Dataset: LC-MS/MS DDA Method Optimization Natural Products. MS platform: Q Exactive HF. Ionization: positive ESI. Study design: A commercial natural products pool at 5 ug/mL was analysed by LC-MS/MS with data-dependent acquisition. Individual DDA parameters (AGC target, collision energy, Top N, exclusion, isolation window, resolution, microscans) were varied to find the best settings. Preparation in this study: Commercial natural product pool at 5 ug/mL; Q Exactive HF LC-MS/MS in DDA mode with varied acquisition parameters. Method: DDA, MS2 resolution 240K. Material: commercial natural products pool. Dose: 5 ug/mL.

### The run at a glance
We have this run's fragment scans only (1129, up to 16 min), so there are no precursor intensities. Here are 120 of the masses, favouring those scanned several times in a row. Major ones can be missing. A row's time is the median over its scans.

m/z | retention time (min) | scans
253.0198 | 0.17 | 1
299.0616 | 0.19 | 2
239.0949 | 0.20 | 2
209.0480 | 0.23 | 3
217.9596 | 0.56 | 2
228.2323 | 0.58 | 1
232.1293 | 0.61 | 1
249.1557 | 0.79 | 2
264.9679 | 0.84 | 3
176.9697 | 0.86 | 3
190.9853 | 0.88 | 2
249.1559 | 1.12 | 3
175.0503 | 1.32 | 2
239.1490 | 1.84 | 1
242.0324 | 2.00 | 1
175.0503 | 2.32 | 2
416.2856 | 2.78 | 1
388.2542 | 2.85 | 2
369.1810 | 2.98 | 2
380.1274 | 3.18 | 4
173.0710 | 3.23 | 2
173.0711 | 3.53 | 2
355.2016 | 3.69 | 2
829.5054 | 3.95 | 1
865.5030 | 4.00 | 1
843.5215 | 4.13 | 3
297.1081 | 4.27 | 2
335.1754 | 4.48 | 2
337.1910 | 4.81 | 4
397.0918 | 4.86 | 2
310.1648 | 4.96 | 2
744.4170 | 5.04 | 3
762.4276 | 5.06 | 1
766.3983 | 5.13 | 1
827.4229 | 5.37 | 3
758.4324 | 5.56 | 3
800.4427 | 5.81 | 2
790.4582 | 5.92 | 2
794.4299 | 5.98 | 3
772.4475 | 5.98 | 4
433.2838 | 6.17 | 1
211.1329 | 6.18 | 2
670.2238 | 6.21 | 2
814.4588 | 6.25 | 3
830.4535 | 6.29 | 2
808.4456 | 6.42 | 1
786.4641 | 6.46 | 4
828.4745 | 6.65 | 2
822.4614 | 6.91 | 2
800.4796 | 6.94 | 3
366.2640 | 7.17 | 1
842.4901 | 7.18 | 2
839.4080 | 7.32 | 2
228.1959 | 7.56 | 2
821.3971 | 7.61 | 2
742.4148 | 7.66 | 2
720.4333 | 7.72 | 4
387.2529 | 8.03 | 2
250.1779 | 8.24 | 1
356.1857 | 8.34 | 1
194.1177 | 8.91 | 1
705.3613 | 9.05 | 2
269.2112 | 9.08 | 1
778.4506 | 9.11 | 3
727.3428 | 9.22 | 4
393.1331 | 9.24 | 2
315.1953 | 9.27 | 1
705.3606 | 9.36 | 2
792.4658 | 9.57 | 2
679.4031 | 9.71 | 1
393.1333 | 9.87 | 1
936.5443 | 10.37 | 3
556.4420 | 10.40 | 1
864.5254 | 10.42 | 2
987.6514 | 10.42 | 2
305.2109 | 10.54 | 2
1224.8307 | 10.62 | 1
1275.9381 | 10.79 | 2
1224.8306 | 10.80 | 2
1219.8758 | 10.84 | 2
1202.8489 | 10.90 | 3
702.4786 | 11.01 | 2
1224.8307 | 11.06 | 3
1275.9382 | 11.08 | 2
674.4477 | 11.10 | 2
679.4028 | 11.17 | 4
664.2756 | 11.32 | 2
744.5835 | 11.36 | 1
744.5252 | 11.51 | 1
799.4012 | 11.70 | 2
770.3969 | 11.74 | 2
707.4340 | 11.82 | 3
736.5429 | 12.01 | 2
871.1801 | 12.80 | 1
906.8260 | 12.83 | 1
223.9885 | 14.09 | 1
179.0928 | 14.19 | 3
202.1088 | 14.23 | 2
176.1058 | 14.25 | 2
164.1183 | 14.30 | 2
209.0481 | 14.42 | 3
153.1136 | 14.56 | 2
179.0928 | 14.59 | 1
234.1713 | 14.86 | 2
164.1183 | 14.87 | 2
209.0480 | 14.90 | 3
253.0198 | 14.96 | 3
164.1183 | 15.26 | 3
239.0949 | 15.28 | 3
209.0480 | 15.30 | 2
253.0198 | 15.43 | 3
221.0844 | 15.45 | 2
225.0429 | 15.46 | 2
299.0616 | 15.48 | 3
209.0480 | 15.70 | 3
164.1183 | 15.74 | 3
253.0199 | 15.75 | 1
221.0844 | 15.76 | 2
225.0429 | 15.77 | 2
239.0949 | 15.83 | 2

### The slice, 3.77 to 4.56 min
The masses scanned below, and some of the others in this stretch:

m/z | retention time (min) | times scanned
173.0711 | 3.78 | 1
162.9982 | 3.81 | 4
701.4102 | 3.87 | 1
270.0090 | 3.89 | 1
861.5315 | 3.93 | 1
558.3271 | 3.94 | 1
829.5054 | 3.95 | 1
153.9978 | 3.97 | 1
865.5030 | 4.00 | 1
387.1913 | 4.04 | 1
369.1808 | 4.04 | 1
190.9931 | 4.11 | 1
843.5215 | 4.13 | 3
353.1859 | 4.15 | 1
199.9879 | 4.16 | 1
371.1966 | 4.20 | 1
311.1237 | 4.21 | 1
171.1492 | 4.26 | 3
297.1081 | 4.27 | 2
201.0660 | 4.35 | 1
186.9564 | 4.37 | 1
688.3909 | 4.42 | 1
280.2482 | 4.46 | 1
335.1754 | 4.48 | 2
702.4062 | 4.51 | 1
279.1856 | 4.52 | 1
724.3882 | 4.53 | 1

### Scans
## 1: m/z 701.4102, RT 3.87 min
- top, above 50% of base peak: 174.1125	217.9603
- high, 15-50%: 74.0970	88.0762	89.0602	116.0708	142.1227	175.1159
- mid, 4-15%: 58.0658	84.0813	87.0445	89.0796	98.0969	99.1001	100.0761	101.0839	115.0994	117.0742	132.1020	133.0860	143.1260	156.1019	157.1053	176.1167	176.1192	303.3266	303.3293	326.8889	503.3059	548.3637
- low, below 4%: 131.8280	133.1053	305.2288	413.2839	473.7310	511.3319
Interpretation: Fragments with one fitting formula: 174.1125 C8H16NO3+, 156.1019 C8H14NO2+, 142.1227 C8H16NO+, 133.0860 C6H13O3+, 132.1020 C6H14NO2+, 116.0708 C5H10NO2+, 100.0761 C5H10NO+, 98.0969 C6H12N+, 89.0602 C4H9O2+, 88.0762 C4H10NO+, 87.0445 C4H7O2+.

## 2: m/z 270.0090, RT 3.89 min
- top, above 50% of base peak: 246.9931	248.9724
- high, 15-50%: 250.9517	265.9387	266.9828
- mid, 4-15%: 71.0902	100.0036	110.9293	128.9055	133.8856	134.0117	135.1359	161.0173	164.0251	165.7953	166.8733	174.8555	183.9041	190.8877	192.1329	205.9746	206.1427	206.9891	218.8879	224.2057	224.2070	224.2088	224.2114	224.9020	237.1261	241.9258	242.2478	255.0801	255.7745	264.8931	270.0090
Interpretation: Reads as inorganic or metal-containing ion.

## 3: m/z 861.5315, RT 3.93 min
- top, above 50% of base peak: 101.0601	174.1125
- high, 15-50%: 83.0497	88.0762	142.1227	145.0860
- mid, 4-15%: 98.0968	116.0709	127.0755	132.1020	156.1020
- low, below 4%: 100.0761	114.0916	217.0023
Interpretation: Composition C43H77N2O15+; not identified further.
Fragment ions: 174.1125: C8H16NO3+; 156.1020: C8H14NO2+; 145.0860: C7H13O3+; 142.1227: C8H16NO+; 132.1020: C6H14NO2+; 127.0755: C7H11O2+; 116.0709: C5H10NO2+; 101.0601: C5H9O2+; 98.0968: C6H12N+; 88.0762: C4H10NO+; 83.0497: C5H7O+

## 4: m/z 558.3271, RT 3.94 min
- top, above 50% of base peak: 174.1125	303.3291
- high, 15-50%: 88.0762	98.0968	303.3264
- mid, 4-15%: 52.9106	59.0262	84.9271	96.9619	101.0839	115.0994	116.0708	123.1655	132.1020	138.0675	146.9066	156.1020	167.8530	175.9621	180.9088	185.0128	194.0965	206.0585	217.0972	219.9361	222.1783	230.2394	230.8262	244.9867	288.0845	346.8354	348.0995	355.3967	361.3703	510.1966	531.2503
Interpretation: Likely formula C28H47NO10 ([M+H]+, ion C28H48NO10+). Class: Organooxygen compounds.
Fragment ions: 194.0965: C14H12N+; 174.1125: C8H16NO3+; 156.1020: C8H14NO2+; 132.1020: C6H14NO2+; 116.0708: C5H10NO2+; 98.0968: C6H12N+; 88.0762: C4H10NO+
Candidates for C28H47NO10 [M+H]+, with the chance of each: 14% COC1C(O)CC(=O)OC(C)CC(O)C=CC=CC(C)CC(CC=O)C1OC1OC(C)C(O)C(N(C)C)C1O; 86% other

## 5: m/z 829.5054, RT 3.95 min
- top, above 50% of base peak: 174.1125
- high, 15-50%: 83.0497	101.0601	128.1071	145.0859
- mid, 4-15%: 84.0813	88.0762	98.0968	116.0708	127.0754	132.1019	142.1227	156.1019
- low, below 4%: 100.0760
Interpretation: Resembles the [M+H]+ spectrum of Spiramycin (COC1C(O)CC(=O)OC(C)CC=CC=CC(OC2CCC(N(C)C)C(C)O2)C(C)CC(CC=O)C1OC1OC(C)C(OC2CC(C)(O)C(O)C(C)O2)C(N(C)C)C1O, m/z 843.5213); the precursor differs by -CH2. (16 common, 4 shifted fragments) So [M+H]+ of C42H72N2O14. Probably one CH2 fewer (demethylated form or lower homolog); the site is not known. The scaffold is a hypothesis.
Fragment ions: 174.1125: C8H16NO3+; 156.1019: C8H14NO2+; 145.0859: C7H13O3+; 142.1227: C8H16NO+; 132.1019: C6H14NO2+; 128.1071: C7H14NO+; 127.0754: C7H11O2+; 116.0708: C5H10NO2+; 101.0601: C5H9O2+; 100.0760: C5H10NO+; 98.0968: C6H12N+; 88.0762: C4H10NO+; 84.0813: C5H10N+; 83.0497: C5H7O+

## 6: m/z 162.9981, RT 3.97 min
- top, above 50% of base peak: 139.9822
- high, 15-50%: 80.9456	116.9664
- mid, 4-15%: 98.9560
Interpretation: Reads as inorganic or metal-containing ion.

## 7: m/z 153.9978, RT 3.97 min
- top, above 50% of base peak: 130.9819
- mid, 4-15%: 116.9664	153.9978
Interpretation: Reads as inorganic or metal-containing ion.

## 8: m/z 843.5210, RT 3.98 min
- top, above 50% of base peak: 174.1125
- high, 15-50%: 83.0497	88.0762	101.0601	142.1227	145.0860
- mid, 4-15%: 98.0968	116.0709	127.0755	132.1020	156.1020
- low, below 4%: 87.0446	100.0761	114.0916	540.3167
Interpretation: C43H74N2O14, seen as [M+H]+. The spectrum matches Spiramycin, COC1C(O)CC(=O)OC(C)CC=CC=CC(OC2CCC(N(C)C)C(C)O2)C(C)CC(CC=O)C1OC1OC(C)C(OC2CC(C)(O)C(O)C(C)O2)C(N(C)C)C1O (MSI level 2). No standard was run, so an isomer is possible.
Fragment ions: 540.3167: C28H46NO9+; 174.1125: C8H16NO3+; 156.1020: C8H14NO2+; 145.0860: C7H13O3+ (piece *C1CC(C)(O)C(O)C(C)O1); 142.1227: C8H16NO+ (piece *C1CCC(N(C)C)C(C)O1); 132.1020: C6H14NO2+; 127.0755: C7H11O2+; 116.0709: C5H10NO2+; 114.0916: C6H12NO+; 101.0601: C5H9O2+; 100.0761: C5H10NO+; 98.0968: C6H12N+; 88.0762: C4H10NO+; 87.0446: C4H7O2+; 83.0497: C5H7O+

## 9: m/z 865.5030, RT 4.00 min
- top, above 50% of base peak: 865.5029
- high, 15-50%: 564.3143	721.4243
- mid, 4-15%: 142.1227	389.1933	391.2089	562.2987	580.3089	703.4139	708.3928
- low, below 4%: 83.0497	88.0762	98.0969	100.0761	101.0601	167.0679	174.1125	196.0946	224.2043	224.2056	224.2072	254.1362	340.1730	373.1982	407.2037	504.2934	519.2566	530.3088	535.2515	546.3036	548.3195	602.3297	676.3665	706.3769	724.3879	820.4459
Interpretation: Tentative: Spiramycin (C43H74N2O14, [M+Na]+), CN(C)C1C(O)C(OC2C(CC=O)CC(C)C(OC3CCC(N(C)C)C(C)O3)C=CC=CCC(C)OC(=O)CC(O)C2OC)OC(C)C1OC1CC(C)(O)C(O)C(C)O1, or a close isomer. (Organic oxygen compounds > Organooxygen compounds).
Fragment ions: 865.5029: C43H74N2NaO14+ (precursor); 820.4459: C41H67NNaO14+; 721.4243: C36H62N2NaO11+; 708.3928: C35H59NNaO12+; 703.4139: C36H60N2NaO10+; 580.3089: C28H47NNaO10+; 564.3143: C28H47NNaO9+; 562.2987: C28H45NNaO9+; 548.3195: C28H47NNaO8+; 389.1933: C20H30NaO6+; 254.1362: C11H21NNaO4+; 174.1125: C8H16NO3+; 142.1227: C8H16NO+; 101.0601: C5H9O2+; 98.0969: C6H12N+; 88.0762: C4H10NO+; 83.0497: C5H7O+

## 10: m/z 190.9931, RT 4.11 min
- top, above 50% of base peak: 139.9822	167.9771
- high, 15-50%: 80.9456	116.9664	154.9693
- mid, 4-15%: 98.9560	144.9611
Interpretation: Reads as inorganic or metal-containing ion.

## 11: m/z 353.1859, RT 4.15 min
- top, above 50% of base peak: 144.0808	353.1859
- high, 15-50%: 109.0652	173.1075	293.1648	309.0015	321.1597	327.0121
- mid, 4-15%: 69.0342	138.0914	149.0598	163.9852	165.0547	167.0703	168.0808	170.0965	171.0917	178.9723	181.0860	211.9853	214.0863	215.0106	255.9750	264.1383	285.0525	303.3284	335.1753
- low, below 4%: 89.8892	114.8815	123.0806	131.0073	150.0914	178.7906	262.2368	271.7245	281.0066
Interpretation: Likely formula C21H24N2O3 ([M+H]+, ion C21H25N2O3+). Class: Ibogan-type alkaloids.
Fragment ions: 353.1859: C21H25N2O3+ (precursor); 335.1753: C21H23N2O2+; 321.1597: C20H21N2O2+; 293.1648: C19H21N2O+; 264.1383: C18H18NO+; 214.0863: C13H12NO2+; 181.0860: C10H13O3+; 173.1075: C11H13N2+; 171.0917: C11H11N2+; 170.0965: C12H12N+; 168.0808: C12H10N+; 167.0703: C9H11O3+; 165.0547: C9H9O3+; 149.0598: C9H9O2+; 144.0808: C10H10N+; 138.0914: C8H12NO+; 109.0652: C7H9O+; 69.0342: C4H5O+
Candidates for C21H24N2O3 [M+H]+, with the chance of each: 12% 3-oxo-coronaridine, CCC1CC2CC3(C(=O)OC)c4[nH]c5ccccc5c4CCN(C2=O)C13; 4% COC(=O)C12CC3CC(C=CO)C1N(CCc1c2[nH]c2ccccc12)C3; 4% COC(=O)C12CC3CC(C(C)=O)C1N(CCc1c2[nH]c2ccccc12)C3; 80% other

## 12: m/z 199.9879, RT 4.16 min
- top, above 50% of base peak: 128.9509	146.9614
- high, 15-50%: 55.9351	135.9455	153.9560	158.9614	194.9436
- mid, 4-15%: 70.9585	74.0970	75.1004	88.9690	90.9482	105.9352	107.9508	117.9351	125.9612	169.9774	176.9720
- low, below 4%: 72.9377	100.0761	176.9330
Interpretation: Reads as inorganic or metal-containing ion.

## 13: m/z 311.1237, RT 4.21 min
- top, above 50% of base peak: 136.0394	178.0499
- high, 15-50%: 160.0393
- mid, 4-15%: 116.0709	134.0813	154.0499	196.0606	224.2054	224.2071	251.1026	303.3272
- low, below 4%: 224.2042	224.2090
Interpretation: Likely formula C14H18N2O6 ([M+H]+, ion C14H19N2O6+).
Fragment ions: 251.1026: C12H15N2O4+; 196.0606: C9H10NO4+; 178.0499: C9H8NO3+; 160.0393: C9H6NO2+; 154.0499: C7H8NO3+; 136.0394: C7H6NO2+; 134.0813: C5H12NO3+; 116.0709: C5H10NO2+
Candidates for C14H18N2O6 [M+H]+, with the chance of each: 14% COC(=O)C(NC(=O)c1cccc(NC(C)=O)c1O)C(C)O (in silico); 86% other

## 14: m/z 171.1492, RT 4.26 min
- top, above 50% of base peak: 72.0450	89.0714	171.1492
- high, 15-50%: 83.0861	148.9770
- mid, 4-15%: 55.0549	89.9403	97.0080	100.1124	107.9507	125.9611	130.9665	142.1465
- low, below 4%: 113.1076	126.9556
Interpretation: Likely formula C9H18N2O ([M+H]+, ion C9H19N2O+).
Fragment ions: 171.1492: C9H19N2O+ (precursor); 100.1124: C6H14N+; 89.0714: C3H9N2O+; 83.0861: C6H11+; 72.0450: C3H6NO+; 55.0549: C4H7+
Candidates for C9H18N2O [M+H]+, with the chance of each: 49% 3-Cyclohexyl-1,1-dimethylurea, CN(C)C(=O)NC1CCCCC1; 51% other

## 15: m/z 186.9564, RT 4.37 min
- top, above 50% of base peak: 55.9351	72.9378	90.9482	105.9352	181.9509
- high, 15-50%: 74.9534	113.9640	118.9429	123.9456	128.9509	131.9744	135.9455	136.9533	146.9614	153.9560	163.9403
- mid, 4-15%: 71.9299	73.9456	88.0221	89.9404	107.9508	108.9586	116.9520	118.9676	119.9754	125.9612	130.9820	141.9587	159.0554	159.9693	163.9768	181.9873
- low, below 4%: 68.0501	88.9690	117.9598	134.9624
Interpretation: Reads as inorganic or metal-containing ion.

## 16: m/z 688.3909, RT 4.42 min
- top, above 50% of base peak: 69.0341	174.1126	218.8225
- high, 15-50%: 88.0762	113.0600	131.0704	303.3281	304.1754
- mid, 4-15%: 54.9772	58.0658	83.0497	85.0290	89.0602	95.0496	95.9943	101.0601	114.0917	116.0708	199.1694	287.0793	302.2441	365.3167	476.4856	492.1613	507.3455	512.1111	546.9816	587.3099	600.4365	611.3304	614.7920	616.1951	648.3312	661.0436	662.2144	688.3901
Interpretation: Best ion formula, uncertain: C34H58NO13+. Class: Organooxygen compounds. This scan alone may not settle the call.
Fragment ions: 688.3901: C34H58NO13+ (precursor); 304.1754: C14H26NO6+; 199.1694: C12H23O2+; 174.1126: C8H16NO3+; 131.0704: C6H11O3+; 116.0708: C5H10NO2+; 114.0917: C6H12NO+; 113.0600: C6H9O2+; 101.0601: C5H9O2+; 95.0496: C6H7O+; 89.0602: C4H9O2+; 88.0762: C4H10NO+; 85.0290: C4H5O2+; 83.0497: C5H7O+; 69.0341: C4H5O+; 58.0658: C3H8N+

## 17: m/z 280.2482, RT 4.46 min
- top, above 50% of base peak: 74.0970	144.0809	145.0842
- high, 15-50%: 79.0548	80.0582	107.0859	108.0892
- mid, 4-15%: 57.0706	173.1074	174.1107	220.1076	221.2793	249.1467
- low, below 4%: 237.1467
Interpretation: Not annotated.

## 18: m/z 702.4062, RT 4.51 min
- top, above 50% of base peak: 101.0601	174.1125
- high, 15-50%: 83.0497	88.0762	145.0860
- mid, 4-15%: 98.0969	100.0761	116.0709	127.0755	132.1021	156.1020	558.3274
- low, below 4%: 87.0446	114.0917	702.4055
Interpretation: [M+H]+ of C35H59NO13, probably Turimycin, COC1C(O)CC(=O)OC(C)CC=CC=CC(O)C(C)CC(CC=O)C1OC1OC(C)C(OC2CC(C)(O)C(O)C(C)O2)C(N(C)C)C1O. Class: Organooxygen compounds.
Fragment ions: 702.4055: C35H60NO13+ (precursor); 558.3274: C28H48NO10+; 174.1125: C8H16NO3+; 156.1020: C8H14NO2+; 145.0860: C7H13O3+ (piece *C1CC(C)(O)C(O)C(C)O1); 132.1021: C6H14NO2+; 127.0755: C7H11O2+; 116.0709: C5H10NO2+; 101.0601: C5H9O2+; 100.0761: C5H10NO+; 98.0969: C6H12N+; 88.0762: C4H10NO+; 83.0497: C5H7O+
Candidates for C35H59NO13 [M+H]+, with the chance of each: 78% Turimycin, COC1C(O)CC(=O)OC(C)CC=CC=CC(O)C(C)CC(CC=O)C1OC1OC(C)C(OC2CC(C)(O)C(O)C(C)O2)C(N(C)C)C1O; 22% other

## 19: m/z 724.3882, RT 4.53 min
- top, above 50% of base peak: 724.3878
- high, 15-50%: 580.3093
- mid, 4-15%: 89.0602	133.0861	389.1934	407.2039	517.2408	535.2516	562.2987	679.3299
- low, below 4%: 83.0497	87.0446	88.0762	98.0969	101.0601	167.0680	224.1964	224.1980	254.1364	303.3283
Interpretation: Appears at about the same time as scan 18, and together they fit one molecule, C35H59NO13, as [M+H]+ there and [M+Na]+ here. The ion is then C35H59NNaO13+.
Fragment ions: 724.3878: C35H59NNaO13+ (precursor); 679.3299: C33H52NaO13+; 580.3093: C28H47NNaO10+; 562.2987: C28H45NNaO9+; 535.2516: C26H40NaO10+; 517.2408: C26H38NaO9+; 407.2039: C20H32NaO7+; 389.1934: C20H30NaO6+; 254.1364: C11H21NNaO4+; 224.1980: C12H27NNaO+; 167.0680: C7H12NaO3+; 133.0861: C6H13O3+; 101.0601: C5H9O2+; 89.0602: C4H9O2+; 88.0762: C4H10NO+; 87.0446: C4H7O2+
Candidates for C35H59NO13 [M+Na]+, with the chance of each: 49% Turimycin, COC1C(O)CC(=O)OC(C)CC=CC=CC(O)C(C)CC(CC=O)C1OC1OC(C)C(OC2CC(C)(O)C(O)C(C)O2)C(N(C)C)C1O; 4% COC1C(O)CC(=O)OC(C)CC=CC=CC(O)C(C)CC(C(C)=O)C1OC1OC(C)C(OC2CC(C)(O)C(O)C(C)O2)C(N(C)C)C1O; 47% other

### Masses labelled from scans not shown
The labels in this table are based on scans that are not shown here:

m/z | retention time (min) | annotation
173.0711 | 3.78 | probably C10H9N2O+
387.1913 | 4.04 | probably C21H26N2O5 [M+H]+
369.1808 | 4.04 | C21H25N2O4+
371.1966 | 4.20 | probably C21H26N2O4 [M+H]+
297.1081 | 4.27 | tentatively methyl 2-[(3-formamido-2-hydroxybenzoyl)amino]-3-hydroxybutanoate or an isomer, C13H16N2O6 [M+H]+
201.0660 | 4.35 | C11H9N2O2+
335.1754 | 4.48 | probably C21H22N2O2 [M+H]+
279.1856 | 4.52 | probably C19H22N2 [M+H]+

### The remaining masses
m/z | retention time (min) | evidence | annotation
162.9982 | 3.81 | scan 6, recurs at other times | probably an inorganic or metal-containing ion (perhaps background, or a peak's tail)
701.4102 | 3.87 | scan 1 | unlabelled
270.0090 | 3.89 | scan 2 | probably an inorganic or metal-containing ion
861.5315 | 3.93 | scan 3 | C43H77N2O15+
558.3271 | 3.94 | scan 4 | probably C28H47NO10 [M+H]+
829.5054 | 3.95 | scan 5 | probably C42H72N2O14 [M+H]+
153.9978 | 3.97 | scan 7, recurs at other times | probably an inorganic or metal-containing ion (perhaps background, or a peak's tail)
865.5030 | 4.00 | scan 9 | tentatively Spiramycin or an isomer, C43H74N2O14 [M+Na]+
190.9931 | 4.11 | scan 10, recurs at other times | probably an inorganic or metal-containing ion (perhaps background, or a peak's tail)
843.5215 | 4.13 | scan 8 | putatively Spiramycin, C43H74N2O14 [M+H]+
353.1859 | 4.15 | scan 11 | probably C21H24N2O3 [M+H]+
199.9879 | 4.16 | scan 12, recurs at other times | probably an inorganic or metal-containing ion (perhaps background, or a peak's tail)
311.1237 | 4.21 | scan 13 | probably C14H18N2O6 [M+H]+
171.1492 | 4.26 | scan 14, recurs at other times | probably C9H18N2O [M+H]+ (perhaps background, or a peak's tail)
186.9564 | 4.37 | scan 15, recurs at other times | probably an inorganic or metal-containing ion (perhaps background, or a peak's tail)
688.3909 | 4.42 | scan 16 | tentatively C34H58NO13+
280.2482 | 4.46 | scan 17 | unlabelled
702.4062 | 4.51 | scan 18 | likely Turimycin, C35H59NO13 [M+H]+
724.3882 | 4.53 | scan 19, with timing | probably [M+Na]+ of the molecule that gives 702.4062 (likely Turimycin)

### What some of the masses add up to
- At 4.51 min, 2 masses probably come from one molecule, likely Turimycin (C35H59NO13): 702.4062 [M+H]+ and 724.3882 [M+Na]+.